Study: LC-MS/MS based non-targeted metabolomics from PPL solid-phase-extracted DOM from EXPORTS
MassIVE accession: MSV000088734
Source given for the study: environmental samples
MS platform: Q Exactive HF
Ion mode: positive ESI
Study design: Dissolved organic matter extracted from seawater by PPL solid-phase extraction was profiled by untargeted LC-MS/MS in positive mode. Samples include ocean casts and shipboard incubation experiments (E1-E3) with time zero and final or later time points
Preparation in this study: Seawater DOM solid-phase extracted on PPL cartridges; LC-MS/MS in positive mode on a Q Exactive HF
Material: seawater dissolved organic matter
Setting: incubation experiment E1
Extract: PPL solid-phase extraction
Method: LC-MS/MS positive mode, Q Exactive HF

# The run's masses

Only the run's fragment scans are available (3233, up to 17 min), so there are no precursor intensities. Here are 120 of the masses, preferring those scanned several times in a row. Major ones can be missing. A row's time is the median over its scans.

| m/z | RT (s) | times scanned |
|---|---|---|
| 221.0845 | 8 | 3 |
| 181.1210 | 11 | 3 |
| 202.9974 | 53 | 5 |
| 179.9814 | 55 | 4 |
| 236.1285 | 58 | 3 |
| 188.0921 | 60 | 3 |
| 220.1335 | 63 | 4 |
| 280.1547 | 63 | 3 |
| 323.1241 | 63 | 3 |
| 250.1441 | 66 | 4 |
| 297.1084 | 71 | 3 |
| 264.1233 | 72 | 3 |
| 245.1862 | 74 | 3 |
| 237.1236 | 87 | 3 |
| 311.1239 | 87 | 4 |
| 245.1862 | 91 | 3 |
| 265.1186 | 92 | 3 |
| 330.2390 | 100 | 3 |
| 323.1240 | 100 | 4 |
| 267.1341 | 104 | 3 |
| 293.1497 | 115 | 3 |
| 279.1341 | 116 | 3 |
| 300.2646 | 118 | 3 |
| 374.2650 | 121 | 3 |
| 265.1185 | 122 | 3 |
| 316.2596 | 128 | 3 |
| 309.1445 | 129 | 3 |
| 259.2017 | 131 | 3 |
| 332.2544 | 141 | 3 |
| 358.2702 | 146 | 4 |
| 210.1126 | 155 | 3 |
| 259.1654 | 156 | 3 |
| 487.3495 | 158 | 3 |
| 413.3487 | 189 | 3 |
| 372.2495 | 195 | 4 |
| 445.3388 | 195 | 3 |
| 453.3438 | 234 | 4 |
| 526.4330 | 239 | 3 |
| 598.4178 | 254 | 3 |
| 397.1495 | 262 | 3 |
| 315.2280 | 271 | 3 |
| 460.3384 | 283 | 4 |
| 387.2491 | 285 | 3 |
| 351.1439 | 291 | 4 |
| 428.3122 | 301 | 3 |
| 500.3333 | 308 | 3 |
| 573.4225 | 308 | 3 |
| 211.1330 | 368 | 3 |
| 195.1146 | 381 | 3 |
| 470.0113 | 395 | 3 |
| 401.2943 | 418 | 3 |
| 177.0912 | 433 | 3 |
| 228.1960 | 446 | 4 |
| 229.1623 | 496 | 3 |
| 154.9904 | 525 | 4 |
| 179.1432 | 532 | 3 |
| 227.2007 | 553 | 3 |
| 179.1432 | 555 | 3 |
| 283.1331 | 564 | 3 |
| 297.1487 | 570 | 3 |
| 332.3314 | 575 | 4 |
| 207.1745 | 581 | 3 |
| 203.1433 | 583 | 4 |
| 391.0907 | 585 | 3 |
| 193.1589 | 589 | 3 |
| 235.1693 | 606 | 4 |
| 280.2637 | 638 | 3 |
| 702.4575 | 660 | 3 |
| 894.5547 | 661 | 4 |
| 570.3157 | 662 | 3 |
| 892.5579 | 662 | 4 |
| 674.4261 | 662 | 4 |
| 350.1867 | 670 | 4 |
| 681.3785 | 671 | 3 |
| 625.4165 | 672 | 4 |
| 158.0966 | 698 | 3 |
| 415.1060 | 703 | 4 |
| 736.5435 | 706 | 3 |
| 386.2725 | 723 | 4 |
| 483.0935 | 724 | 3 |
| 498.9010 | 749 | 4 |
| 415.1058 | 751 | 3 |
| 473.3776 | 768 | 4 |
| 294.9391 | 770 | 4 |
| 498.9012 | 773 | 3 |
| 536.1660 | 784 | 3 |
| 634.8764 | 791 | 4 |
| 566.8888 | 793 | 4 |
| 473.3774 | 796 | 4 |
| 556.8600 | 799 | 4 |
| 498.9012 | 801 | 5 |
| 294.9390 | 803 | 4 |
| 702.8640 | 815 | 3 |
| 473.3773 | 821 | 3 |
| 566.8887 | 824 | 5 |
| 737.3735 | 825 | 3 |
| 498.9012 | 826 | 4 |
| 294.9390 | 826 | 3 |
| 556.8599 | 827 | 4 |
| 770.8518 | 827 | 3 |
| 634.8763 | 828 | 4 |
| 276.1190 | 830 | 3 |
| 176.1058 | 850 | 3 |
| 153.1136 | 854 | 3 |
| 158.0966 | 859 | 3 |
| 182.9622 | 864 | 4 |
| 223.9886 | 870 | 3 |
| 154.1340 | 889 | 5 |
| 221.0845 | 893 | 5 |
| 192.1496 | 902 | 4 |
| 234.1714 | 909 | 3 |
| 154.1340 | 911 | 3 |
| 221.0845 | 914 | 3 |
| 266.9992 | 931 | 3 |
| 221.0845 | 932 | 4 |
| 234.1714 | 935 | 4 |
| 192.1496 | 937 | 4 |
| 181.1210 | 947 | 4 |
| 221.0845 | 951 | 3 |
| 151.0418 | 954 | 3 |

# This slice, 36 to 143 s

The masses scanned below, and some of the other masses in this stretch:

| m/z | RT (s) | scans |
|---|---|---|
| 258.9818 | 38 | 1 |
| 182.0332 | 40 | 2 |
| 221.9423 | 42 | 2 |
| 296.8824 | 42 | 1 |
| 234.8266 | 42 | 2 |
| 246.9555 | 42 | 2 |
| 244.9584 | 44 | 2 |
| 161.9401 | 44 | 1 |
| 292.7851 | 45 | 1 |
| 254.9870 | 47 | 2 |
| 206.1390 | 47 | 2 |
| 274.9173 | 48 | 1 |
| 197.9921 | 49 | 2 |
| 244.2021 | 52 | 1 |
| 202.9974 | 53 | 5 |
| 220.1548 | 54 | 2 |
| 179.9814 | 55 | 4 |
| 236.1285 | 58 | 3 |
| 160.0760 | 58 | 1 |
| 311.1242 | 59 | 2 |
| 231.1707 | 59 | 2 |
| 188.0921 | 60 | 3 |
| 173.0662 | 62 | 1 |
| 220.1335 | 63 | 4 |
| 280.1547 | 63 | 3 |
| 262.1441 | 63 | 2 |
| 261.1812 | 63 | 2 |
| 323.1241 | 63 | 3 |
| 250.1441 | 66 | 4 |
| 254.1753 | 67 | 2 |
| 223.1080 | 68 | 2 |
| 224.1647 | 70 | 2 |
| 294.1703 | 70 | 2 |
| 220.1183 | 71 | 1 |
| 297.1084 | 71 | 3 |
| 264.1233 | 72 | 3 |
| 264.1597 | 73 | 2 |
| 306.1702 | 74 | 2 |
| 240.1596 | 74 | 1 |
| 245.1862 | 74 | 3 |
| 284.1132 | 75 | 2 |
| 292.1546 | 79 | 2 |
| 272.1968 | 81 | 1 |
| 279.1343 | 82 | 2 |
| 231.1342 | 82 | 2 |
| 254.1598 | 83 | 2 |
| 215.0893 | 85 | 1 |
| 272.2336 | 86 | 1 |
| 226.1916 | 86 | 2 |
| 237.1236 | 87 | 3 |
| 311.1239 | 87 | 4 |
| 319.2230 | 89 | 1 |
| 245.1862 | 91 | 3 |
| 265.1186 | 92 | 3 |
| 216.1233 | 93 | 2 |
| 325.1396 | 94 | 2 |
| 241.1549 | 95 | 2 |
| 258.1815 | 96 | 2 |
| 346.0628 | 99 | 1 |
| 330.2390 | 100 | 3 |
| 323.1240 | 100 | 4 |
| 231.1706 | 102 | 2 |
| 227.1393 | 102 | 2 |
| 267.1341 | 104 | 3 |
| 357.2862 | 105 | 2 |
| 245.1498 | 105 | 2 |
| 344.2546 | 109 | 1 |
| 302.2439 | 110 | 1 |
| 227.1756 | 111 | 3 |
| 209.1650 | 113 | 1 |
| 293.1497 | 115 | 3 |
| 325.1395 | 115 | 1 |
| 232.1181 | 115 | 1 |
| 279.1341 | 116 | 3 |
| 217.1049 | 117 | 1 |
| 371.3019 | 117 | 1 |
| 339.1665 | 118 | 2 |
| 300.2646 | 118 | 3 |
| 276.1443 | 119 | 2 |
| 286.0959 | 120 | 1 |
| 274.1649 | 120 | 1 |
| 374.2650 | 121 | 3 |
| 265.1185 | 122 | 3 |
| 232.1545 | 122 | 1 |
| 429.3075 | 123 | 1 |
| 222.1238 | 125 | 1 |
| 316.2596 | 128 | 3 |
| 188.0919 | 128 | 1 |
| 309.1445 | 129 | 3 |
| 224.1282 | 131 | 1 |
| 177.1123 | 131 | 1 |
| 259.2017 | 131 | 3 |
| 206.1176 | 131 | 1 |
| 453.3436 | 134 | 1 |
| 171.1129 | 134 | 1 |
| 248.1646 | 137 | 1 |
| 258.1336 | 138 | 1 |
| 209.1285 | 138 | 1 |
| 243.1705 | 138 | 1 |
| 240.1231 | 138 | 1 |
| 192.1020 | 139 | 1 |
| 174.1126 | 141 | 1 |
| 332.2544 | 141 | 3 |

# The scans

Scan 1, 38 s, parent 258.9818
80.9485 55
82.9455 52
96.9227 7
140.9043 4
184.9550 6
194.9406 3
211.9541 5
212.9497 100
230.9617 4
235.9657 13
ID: Likely inorganic or metal-containing ion.

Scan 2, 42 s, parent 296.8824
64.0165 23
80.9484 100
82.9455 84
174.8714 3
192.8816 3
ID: Likely inorganic or metal-containing ion.

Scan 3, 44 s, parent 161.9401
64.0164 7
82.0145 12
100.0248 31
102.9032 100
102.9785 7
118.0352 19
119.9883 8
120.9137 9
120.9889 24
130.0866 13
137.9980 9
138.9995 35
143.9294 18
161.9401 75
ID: Losses from the precursor: H2O to 143.9294.

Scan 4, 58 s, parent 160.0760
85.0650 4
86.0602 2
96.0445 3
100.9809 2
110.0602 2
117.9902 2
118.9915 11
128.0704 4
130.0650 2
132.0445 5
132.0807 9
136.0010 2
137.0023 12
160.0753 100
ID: Ion C10H10NO+, likely [M+H]+ of C10H9NO; structure open.

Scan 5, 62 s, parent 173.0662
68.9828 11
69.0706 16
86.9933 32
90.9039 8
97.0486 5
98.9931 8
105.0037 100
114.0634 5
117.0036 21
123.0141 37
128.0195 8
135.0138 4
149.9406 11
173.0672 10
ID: Losses from the precursor: C4H8 to 117.0036, C5H8 to 105.0037.

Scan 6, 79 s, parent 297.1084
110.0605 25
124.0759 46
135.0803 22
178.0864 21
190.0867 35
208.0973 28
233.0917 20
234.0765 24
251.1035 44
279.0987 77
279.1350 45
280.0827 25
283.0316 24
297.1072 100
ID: Composition C13H17N2O6+; not identified further.
Assigned peaks: 110.0605 C6H8NO+; 124.0759 C7H10NO+; 135.0803 C9H11O+; 178.0864 C10H12NO2+; 190.0867 C11H12NO2+; 208.0973 C11H14NO3+; 234.0765 C12H12NO4+; 251.1035 C12H15N2O4+; 279.0987 C13H15N2O5+; 280.0827 C13H14NO6+; 297.1072 precursor

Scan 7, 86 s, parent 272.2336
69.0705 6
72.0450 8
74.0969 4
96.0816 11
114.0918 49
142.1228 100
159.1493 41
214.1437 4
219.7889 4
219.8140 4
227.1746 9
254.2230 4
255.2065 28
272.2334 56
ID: Ion C14H30N3O2+, likely [M+H]+ of C14H29N3O2; structure open.
Ranked candidates for C14H29N3O2 [M+H]+: CN(C)C(=O)CCCCCNC(=O)CCCCCN (in silico) (10%); 6-amino-N-[6-(ethylamino)-6-oxohexyl]hexanamide, CCNC(=O)CCCCCNC(=O)CCCCCN (9%); not listed (81%)
Assigned peaks: 69.0705 C5H9+; 72.0450 C3H6NO+; 74.0969 C4H12N+; 96.0816 C6H10N+; 114.0918 C6H12NO+; 142.1228 C8H16NO+; 159.1493 C8H19N2O+; 254.2230 C14H28N3O+; 272.2334 precursor

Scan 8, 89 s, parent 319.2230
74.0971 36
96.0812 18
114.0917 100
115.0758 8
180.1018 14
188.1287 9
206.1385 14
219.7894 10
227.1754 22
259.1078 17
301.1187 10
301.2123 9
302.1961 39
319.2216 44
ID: Ion C15H31N2O5+, likely [M+H]+ of C15H30N2O5; structure open. Class: Fatty Acyls.
Ranked candidates for C15H30N2O5 [M+H]+: NCCCCCC(=O)NCCCCCC(=O)OCC(O)CO (in silico) (21%); not listed (79%)
Assigned peaks: 74.0971 C4H12N+; 96.0812 C6H10N+; 114.0917 C6H12NO+; 115.0758 C6H11O2+; 188.1287 C9H18NO3+; 206.1385 C9H20NO4+; 227.1754 C12H23N2O2+; 301.2123 C15H29N2O4+; 319.2216 precursor

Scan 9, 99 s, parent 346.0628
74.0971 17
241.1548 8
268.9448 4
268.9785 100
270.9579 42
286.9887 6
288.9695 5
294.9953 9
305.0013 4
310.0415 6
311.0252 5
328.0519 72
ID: Likely metal adduct ion.

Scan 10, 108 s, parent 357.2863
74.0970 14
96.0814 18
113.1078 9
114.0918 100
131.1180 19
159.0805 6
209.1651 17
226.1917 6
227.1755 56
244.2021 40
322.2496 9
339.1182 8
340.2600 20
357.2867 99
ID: Ion C18H37N4O3+, likely [M+H]+ of C18H36N4O3; structure open.
Ranked candidates for C18H36N4O3 [M+H]+: NCCCCCC(=O)NCCCCCC(=O)NCCCCCC(N)=O (in silico) (21%); not listed (79%)
Assigned peaks: 74.0970 C4H12N+; 96.0814 C6H10N+; 113.1078 C6H13N2+; 114.0918 C6H12NO+; 131.1180 C6H15N2O+; 159.0805 C11H11O+; 209.1651 C12H21N2O+; 226.1917 C12H24N3O+; 227.1755 C12H23N2O2+; 244.2021 C12H26N3O2+; 322.2496 C18H32N3O2+; 340.2600 C18H34N3O3+; 357.2867 precursor

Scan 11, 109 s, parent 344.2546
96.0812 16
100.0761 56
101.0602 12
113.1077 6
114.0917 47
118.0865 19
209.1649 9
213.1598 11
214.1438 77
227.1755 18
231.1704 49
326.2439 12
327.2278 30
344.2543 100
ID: Ion C17H34N3O4+, likely [M+H]+ of C17H33N3O4; structure open.
Ranked candidates for C17H33N3O4 [M+H]+: NCCCCCC(=O)NCCCCCC(=O)NCCCCC(=O)O (in silico) (15%); not listed (85%)
Assigned peaks: 96.0812 C6H10N+; 100.0761 C5H10NO+; 101.0602 C5H9O2+; 113.1077 C6H13N2+; 114.0917 C6H12NO+; 118.0865 C5H12NO2+; 209.1649 C12H21N2O+; 213.1598 C11H21N2O2+; 214.1438 C11H20NO3+; 227.1755 C12H23N2O2+; 231.1704 C11H23N2O3+; 344.2543 precursor

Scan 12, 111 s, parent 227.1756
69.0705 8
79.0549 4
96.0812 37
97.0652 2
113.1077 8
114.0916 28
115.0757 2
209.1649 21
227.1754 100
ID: Composition C12H23N2O2+; not identified further.
Assigned peaks: 69.0705 C5H9+; 79.0549 C6H7+; 96.0812 C6H10N+; 97.0652 C6H9O+; 113.1077 C6H13N2+; 114.0916 C6H12NO+; 115.0757 C6H11O2+; 209.1649 C12H21N2O+; 227.1754 precursor

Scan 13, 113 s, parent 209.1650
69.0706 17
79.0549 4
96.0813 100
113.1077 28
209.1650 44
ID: Composition C12H21N2O+; not identified further.
Assigned peaks: 69.0706 C5H9+; 79.0549 C6H7+; 96.0813 C6H10N+; 113.1077 C6H13N2+; 209.1650 precursor

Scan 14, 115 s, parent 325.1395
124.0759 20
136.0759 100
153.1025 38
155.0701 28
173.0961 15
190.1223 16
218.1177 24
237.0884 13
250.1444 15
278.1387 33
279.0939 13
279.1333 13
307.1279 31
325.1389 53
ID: Composition C15H21N2O6+; not identified further.
Assigned peaks: 124.0759 C7H10NO+; 136.0759 C8H10NO+; 153.1025 C8H13N2O+; 155.0701 C8H11O3+; 173.0961 C12H13O+; 218.1177 C13H16NO2+; 237.0884 C11H13N2O4+; 250.1444 C14H20NO3+; 325.1389 precursor

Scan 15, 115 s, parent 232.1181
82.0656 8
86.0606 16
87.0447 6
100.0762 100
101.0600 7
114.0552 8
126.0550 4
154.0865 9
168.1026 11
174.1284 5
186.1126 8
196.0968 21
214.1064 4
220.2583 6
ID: Ion C10H18NO5+, likely [M+H]+ of C10H17NO5; structure open.
Assigned peaks: 82.0656 C5H8N+; 86.0606 C4H8NO+; 87.0447 C4H7O2+; 100.0762 C5H10NO+; 101.0600 C5H9O2+; 114.0552 C5H8NO2+; 126.0550 C6H8NO2+; 154.0865 C8H12NO2+; 168.1026 C9H14NO2+; 186.1126 C9H16NO3+; 196.0968 C10H14NO3+

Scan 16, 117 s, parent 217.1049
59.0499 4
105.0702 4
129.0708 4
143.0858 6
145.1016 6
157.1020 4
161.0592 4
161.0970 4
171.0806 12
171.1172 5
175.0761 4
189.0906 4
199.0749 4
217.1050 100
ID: By mass alone: 171.1172 C13H15+, 157.1020 C12H13+, 145.1016 C11H13+, 143.0858 C11H11+, 129.0708 C10H9+, 105.0702 C8H9+.

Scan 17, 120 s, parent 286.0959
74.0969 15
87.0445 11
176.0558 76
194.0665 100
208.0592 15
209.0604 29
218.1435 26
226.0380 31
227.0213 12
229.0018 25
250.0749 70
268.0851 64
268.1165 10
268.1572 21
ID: Tentative formulas, best first: C9H20NO7S+, score 0.80. If right, neutral C9H19NO7S, [M+H]+. If C9H20NO7S+: fragments: 268.0851 C9H18NO6S+, 250.0749 C9H16NO5S+, 226.0380 C6H12NO6S+, 194.0665 C6H12NO6+, 176.0558 C6H10NO5+, 87.0445 C4H7O2+, 74.0969 C4H12N+. Losses from the precursor: H2O to 268.0851, 2 H2O to 250.0749.

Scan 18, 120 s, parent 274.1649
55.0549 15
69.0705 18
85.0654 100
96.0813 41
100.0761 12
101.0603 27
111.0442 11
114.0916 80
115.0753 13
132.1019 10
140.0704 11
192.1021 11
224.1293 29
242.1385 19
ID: Ion C13H24NO5+, likely [M+H]+ of C13H23NO5; structure open.
Ranked candidates for C13H23NO5 [M+H]+: 6-[(6-methoxy-6-oxohexyl)amino]-6-oxohexanoic acid, COC(=O)CCCCCNC(=O)CCCCC(=O)O (22%); O=C(O)CCCCCNC(=O)CCCCCC(=O)O (in silico) (12%); not listed (66%)
Assigned peaks: 55.0549 C4H7+; 69.0705 C5H9+; 85.0654 C5H9O+; 96.0813 C6H10N+; 100.0761 C5H10NO+; 101.0603 C5H9O2+; 111.0442 C6H7O2+; 114.0916 C6H12NO+; 115.0753 C6H11O2+; 132.1019 C6H14NO2+; 140.0704 C7H10NO2+; 192.1021 C11H14NO2+; 224.1293 C12H18NO3+

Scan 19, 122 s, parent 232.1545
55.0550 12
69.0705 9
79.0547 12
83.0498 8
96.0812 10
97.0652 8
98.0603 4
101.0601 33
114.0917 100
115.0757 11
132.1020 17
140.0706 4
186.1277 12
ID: Composition C11H22NO4+; not identified further.
Assigned peaks: 55.0550 C4H7+; 69.0705 C5H9+; 79.0547 C6H7+; 83.0498 C5H7O+; 96.0812 C6H10N+; 97.0652 C6H9O+; 98.0603 C5H8NO+; 101.0601 C5H9O2+; 114.0917 C6H12NO+; 115.0757 C6H11O2+; 132.1020 C6H14NO2+

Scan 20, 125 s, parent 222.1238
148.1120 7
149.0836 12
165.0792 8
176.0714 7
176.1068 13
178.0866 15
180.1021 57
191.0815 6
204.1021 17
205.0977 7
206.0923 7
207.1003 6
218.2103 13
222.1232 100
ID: Ion C11H16N3O2+, likely [M+H]+ of C11H15N3O2; structure open.
Ranked candidates for C11H15N3O2 [M+H]+: 7,8-dimethoxy-4,5-dihydro-1H-1,3-benzodiazepin-2-amine, COc1cc2c(cc1OC)NC(N)=NCC2 (43%); 5-(3,4-dimethoxyphenyl)-4,5-dihydro-1H-imidazol-2-amine, COc1ccc(C2CN=C(N)N2)cc1OC (12%); 6,7-dimethoxy-N-methyl-3,4-dihydro-1H-quinazolin-2-imine, CN=C1NCc2cc(OC)c(OC)cc2N1 (3%); not listed (42%)
Assigned peaks: 148.1120 C10H14N+; 149.0836 C9H11NO+•; 165.0792 C9H11NO2+•; 176.0714 C10H10NO2+; 178.0866 C10H12NO2+; 180.1021 C10H14NO2+; 191.0815 C10H11N2O2+; 205.0977 C11H13N2O2+; 206.0923 C10H12N3O2+; 207.1003 C10H13N3O2+•; 222.1232 precursor

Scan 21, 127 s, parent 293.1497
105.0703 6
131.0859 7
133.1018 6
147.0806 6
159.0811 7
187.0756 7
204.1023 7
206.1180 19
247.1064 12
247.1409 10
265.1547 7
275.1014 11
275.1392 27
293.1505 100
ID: Composition C15H21N2O4+; not identified further.
Ranked candidates for C15H20N2O4 [M+H]+: Epiderstatin, CC1CC(C)C(O)=NC1=CC(=O)CC1CC(=O)N=C(O)C1 (28%); not listed (72%)
Assigned peaks: 105.0703 C8H9+; 131.0859 C10H11+; 133.1018 C10H13+; 147.0806 C10H11O+; 159.0811 C11H11O+; 187.0756 C12H11O2+; 204.1023 C12H14NO2+; 206.1180 C12H16NO2+; 265.1547 C14H21N2O3+; 275.1392 C15H19N2O3+; 293.1505 precursor

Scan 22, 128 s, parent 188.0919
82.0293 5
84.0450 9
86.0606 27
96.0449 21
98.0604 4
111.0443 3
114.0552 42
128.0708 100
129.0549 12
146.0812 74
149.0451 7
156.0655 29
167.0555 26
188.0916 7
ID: Composition C8H14NO4+; not identified further. Class: Organooxygen compounds.
Assigned peaks: 82.0293 C4H4NO+; 84.0450 C4H6NO+; 86.0606 C4H8NO+; 96.0449 C5H6NO+; 98.0604 C5H8NO+; 114.0552 C5H8NO2+; 128.0708 C6H10NO2+; 129.0549 C6H9O3+; 146.0812 C6H12NO3+; 156.0655 C7H10NO3+; 188.0916 precursor

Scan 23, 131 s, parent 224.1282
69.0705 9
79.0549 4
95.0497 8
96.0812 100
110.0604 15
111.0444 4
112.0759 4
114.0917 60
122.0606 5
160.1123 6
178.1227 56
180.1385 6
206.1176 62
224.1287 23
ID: Composition C12H18NO3+; not identified further.
Assigned peaks: 69.0705 C5H9+; 79.0549 C6H7+; 95.0497 C6H7O+; 96.0812 C6H10N+; 110.0604 C6H8NO+; 111.0444 C6H7O2+; 114.0917 C6H12NO+; 122.0606 C7H8NO+; 160.1123 C11H14N+; 178.1227 C11H16NO+; 180.1385 C11H18NO+; 206.1176 C12H16NO2+; 224.1287 precursor

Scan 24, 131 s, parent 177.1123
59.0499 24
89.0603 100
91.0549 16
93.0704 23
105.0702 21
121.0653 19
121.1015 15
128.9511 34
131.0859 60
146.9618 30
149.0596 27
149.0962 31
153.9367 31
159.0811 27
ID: Ion formula probably C8H17O4+.

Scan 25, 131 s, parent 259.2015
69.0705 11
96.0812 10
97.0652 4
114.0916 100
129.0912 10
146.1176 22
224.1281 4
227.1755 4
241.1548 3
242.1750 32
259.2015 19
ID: Ion C13H27N2O3+, likely [M+H]+ of C13H26N2O3; structure open. Class: Fatty Acyls.
Ranked candidates for C13H26N2O3 [M+H]+: methyl 6-(6-aminohexanoylamino)hexanoate, COC(=O)CCCCCNC(=O)CCCCCN (in silico) (14%); not listed (86%)
Assigned peaks: 69.0705 C5H9+; 96.0812 C6H10N+; 97.0652 C6H9O+; 114.0916 C6H12NO+; 129.0912 C7H13O2+; 146.1176 C7H16NO2+; 242.1750 C13H24NO3+; 259.2015 precursor

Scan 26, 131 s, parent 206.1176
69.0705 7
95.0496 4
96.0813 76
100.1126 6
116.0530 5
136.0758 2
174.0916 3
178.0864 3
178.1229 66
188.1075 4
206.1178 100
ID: Composition C12H16NO2+; not identified further.
Assigned peaks: 69.0705 C5H9+; 95.0496 C6H7O+; 96.0813 C6H10N+; 178.0864 C10H12NO2+; 178.1229 C11H16NO+; 188.1075 C12H14NO+; 206.1178 precursor

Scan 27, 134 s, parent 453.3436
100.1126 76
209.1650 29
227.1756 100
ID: Composition C24H45N4O4+; not identified further.
Assigned peaks: 100.1126 C6H14N+; 209.1650 C12H21N2O+; 227.1756 C12H23N2O2+

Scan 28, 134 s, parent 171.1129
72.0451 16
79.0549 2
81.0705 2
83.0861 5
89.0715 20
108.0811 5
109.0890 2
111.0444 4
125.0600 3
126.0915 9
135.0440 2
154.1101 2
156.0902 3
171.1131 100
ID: Composition C8H15N2O2+; not identified further.
Assigned peaks: 72.0451 C3H6NO+; 79.0549 C6H7+; 81.0705 C6H9+; 83.0861 C6H11+; 89.0715 C3H9N2O+; 108.0811 C7H10N+; 111.0444 C6H7O2+; 125.0600 C7H9O2+; 126.0915 C7H12NO+; 171.1131 precursor

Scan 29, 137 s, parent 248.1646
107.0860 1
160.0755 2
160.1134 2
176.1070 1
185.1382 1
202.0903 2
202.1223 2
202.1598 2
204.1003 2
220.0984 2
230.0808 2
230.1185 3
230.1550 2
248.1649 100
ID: Ion formula probably C15H22NO2+.

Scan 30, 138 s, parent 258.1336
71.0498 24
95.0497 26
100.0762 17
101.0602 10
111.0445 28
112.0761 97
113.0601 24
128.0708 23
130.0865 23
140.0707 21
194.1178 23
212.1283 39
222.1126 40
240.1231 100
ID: Composition C12H20NO5+; not identified further.
Assigned peaks: 71.0498 C4H7O+; 95.0497 C6H7O+; 100.0762 C5H10NO+; 101.0602 C5H9O2+; 111.0445 C6H7O2+; 112.0761 C6H10NO+; 113.0601 C6H9O2+; 128.0708 C6H10NO2+; 130.0865 C6H12NO2+; 140.0707 C7H10NO2+; 194.1178 C11H16NO2+; 212.1283 C11H18NO3+; 222.1126 C12H16NO3+; 240.1231 C12H18NO4+

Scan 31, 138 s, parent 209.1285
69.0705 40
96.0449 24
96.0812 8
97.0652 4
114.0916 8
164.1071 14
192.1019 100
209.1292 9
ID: Composition C11H17N2O2+; not identified further.
Assigned peaks: 69.0705 C5H9+; 96.0449 C5H6NO+; 96.0812 C6H10N+; 114.0916 C6H12NO+; 164.1071 C10H14NO+; 192.1019 C11H14NO2+; 209.1292 precursor

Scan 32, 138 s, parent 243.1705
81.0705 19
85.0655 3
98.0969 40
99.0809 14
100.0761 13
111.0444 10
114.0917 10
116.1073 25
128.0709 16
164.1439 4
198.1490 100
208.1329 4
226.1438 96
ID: Composition C12H23N2O3+; not identified further.
Assigned peaks: 81.0705 C6H9+; 98.0969 C6H12N+; 99.0809 C6H11O+; 100.0761 C5H10NO+; 111.0444 C6H7O2+; 114.0917 C6H12NO+; 116.1073 C6H14NO+; 128.0709 C6H10NO2+; 198.1490 C11H20NO2+; 226.1438 C12H20NO3+

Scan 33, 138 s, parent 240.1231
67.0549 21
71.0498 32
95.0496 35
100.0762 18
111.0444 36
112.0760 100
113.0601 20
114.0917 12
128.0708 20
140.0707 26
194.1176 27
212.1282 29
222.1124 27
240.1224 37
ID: Composition C12H18NO4+; not identified further.
Assigned peaks: 67.0549 C5H7+; 71.0498 C4H7O+; 95.0496 C6H7O+; 100.0762 C5H10NO+; 111.0444 C6H7O2+; 112.0760 C6H10NO+; 113.0601 C6H9O2+; 114.0917 C6H12NO+; 128.0708 C6H10NO2+; 140.0707 C7H10NO2+; 194.1176 C11H16NO2+; 212.1282 C11H18NO3+; 222.1124 C12H16NO3+; 240.1224 precursor

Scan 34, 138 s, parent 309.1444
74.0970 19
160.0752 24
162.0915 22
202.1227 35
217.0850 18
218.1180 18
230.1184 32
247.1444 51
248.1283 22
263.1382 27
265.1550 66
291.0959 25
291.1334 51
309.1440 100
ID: Composition C15H21N2O5+; not identified further.
Assigned peaks: 74.0970 C4H12N+; 162.0915 C10H12NO+; 202.1227 C13H16NO+; 218.1180 C13H16NO2+; 230.1184 C14H16NO2+; 247.1444 C14H19N2O2+; 248.1283 C14H18NO3+; 265.1550 C14H21N2O3+; 309.1440 precursor

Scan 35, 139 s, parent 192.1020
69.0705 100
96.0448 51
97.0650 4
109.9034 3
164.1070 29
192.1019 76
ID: Composition C11H14NO2+; not identified further.
Assigned peaks: 69.0705 C5H9+; 96.0448 C5H6NO+; 164.1070 C10H14NO+; 192.1019 precursor

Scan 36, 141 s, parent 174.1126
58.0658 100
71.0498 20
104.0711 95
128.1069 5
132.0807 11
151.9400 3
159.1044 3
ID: Ion C8H16NO3+, likely [M+H]+ of C8H15NO3; structure open. Class: Carboxylic acids and derivatives.
Assigned peaks: 58.0658 C3H8N+; 71.0498 C4H7O+; 104.0711 C4H10NO2+; 128.1069 C7H14NO+

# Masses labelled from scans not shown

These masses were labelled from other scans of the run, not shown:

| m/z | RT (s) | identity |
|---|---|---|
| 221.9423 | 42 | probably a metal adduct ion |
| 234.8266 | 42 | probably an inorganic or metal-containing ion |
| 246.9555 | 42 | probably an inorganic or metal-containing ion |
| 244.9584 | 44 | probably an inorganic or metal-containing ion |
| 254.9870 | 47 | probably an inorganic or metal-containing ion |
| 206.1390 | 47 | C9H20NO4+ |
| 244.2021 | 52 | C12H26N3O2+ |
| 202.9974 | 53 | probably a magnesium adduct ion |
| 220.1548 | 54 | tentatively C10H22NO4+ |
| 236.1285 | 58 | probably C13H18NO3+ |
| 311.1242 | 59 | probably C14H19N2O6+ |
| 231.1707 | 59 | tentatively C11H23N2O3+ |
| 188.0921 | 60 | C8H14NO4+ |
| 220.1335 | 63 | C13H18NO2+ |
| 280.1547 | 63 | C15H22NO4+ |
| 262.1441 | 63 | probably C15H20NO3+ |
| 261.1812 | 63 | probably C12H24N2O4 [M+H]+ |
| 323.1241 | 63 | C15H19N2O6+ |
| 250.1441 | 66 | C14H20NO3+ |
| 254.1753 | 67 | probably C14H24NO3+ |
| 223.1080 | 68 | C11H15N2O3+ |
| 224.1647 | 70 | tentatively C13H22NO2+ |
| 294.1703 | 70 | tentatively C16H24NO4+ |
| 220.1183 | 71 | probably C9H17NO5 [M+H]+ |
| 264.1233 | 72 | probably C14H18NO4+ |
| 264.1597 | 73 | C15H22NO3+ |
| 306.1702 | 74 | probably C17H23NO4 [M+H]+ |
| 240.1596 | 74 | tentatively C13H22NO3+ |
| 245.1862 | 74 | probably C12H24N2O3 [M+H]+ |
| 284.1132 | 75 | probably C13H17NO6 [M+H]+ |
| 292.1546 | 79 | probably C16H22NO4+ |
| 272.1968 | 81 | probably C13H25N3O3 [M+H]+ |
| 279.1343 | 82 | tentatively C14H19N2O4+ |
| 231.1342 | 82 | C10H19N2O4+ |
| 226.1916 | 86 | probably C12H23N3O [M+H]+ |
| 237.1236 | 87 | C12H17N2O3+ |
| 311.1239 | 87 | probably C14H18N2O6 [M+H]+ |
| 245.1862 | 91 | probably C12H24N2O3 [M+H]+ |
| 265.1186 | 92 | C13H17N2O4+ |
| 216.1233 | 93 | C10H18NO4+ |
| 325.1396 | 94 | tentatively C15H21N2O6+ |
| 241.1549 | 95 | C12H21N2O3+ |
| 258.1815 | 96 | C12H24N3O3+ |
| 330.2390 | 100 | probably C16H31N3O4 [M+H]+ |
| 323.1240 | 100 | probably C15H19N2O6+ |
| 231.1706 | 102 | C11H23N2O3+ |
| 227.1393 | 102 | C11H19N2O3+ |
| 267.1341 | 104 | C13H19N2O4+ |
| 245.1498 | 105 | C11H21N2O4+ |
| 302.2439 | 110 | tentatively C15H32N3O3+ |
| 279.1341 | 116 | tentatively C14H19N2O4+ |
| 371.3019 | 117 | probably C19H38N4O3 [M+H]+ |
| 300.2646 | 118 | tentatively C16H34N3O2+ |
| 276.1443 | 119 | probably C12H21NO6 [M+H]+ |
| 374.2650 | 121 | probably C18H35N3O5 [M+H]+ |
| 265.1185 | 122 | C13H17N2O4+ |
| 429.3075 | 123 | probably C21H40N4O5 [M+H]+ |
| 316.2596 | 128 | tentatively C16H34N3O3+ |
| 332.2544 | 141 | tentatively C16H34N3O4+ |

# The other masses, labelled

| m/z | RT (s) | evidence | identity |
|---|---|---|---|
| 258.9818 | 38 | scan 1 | probably an inorganic or metal-containing ion |
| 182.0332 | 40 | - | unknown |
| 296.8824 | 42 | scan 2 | probably an inorganic or metal-containing ion |
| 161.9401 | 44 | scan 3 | unknown |
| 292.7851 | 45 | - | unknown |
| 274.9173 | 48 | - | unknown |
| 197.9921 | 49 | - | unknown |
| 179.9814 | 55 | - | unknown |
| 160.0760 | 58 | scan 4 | probably C10H9NO [M+H]+ |
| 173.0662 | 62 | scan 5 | unknown |
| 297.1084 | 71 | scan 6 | C13H17N2O6+ |
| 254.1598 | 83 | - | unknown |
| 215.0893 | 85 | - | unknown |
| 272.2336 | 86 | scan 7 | probably C14H29N3O2 [M+H]+ |
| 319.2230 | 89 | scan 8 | probably C15H30N2O5 [M+H]+ |
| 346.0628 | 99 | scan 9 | probably a metal adduct ion |
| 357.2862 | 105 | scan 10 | probably C18H36N4O3 [M+H]+ |
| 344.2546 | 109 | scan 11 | probably C17H33N3O4 [M+H]+ |
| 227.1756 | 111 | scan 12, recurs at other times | C12H23N2O2+ (perhaps background, or a peak's tail) |
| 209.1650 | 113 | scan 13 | C12H21N2O+ |
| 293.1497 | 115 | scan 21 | C15H21N2O4+ |
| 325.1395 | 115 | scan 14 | C15H21N2O6+ |
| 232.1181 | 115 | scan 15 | probably C10H17NO5 [M+H]+ |
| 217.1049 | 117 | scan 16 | unknown |
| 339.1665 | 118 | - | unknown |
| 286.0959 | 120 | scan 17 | unknown |
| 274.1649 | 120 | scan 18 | probably C13H23NO5 [M+H]+ |
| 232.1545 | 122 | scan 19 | C11H22NO4+ |
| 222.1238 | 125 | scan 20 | probably C11H15N3O2 [M+H]+ |
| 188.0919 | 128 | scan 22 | C8H14NO4+ |
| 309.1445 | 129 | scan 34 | C15H21N2O5+ |
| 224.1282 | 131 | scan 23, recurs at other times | C12H18NO3+ (perhaps background, or a peak's tail) |
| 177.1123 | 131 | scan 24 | tentatively C8H17O4+ |
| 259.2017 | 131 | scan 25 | probably C13H26N2O3 [M+H]+ |
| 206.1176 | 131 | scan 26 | C12H16NO2+ |
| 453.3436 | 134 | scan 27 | C24H45N4O4+ |
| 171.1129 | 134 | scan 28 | C8H15N2O2+ |
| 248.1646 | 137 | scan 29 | tentatively C15H22NO2+ |
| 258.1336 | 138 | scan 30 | C12H20NO5+ |
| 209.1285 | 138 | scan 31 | C11H17N2O2+ |
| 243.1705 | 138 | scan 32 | C12H23N2O3+ |
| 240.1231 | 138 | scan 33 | C12H18NO4+ |
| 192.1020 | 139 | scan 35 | C11H14NO2+ |
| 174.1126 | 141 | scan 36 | probably C8H15NO3 [M+H]+ |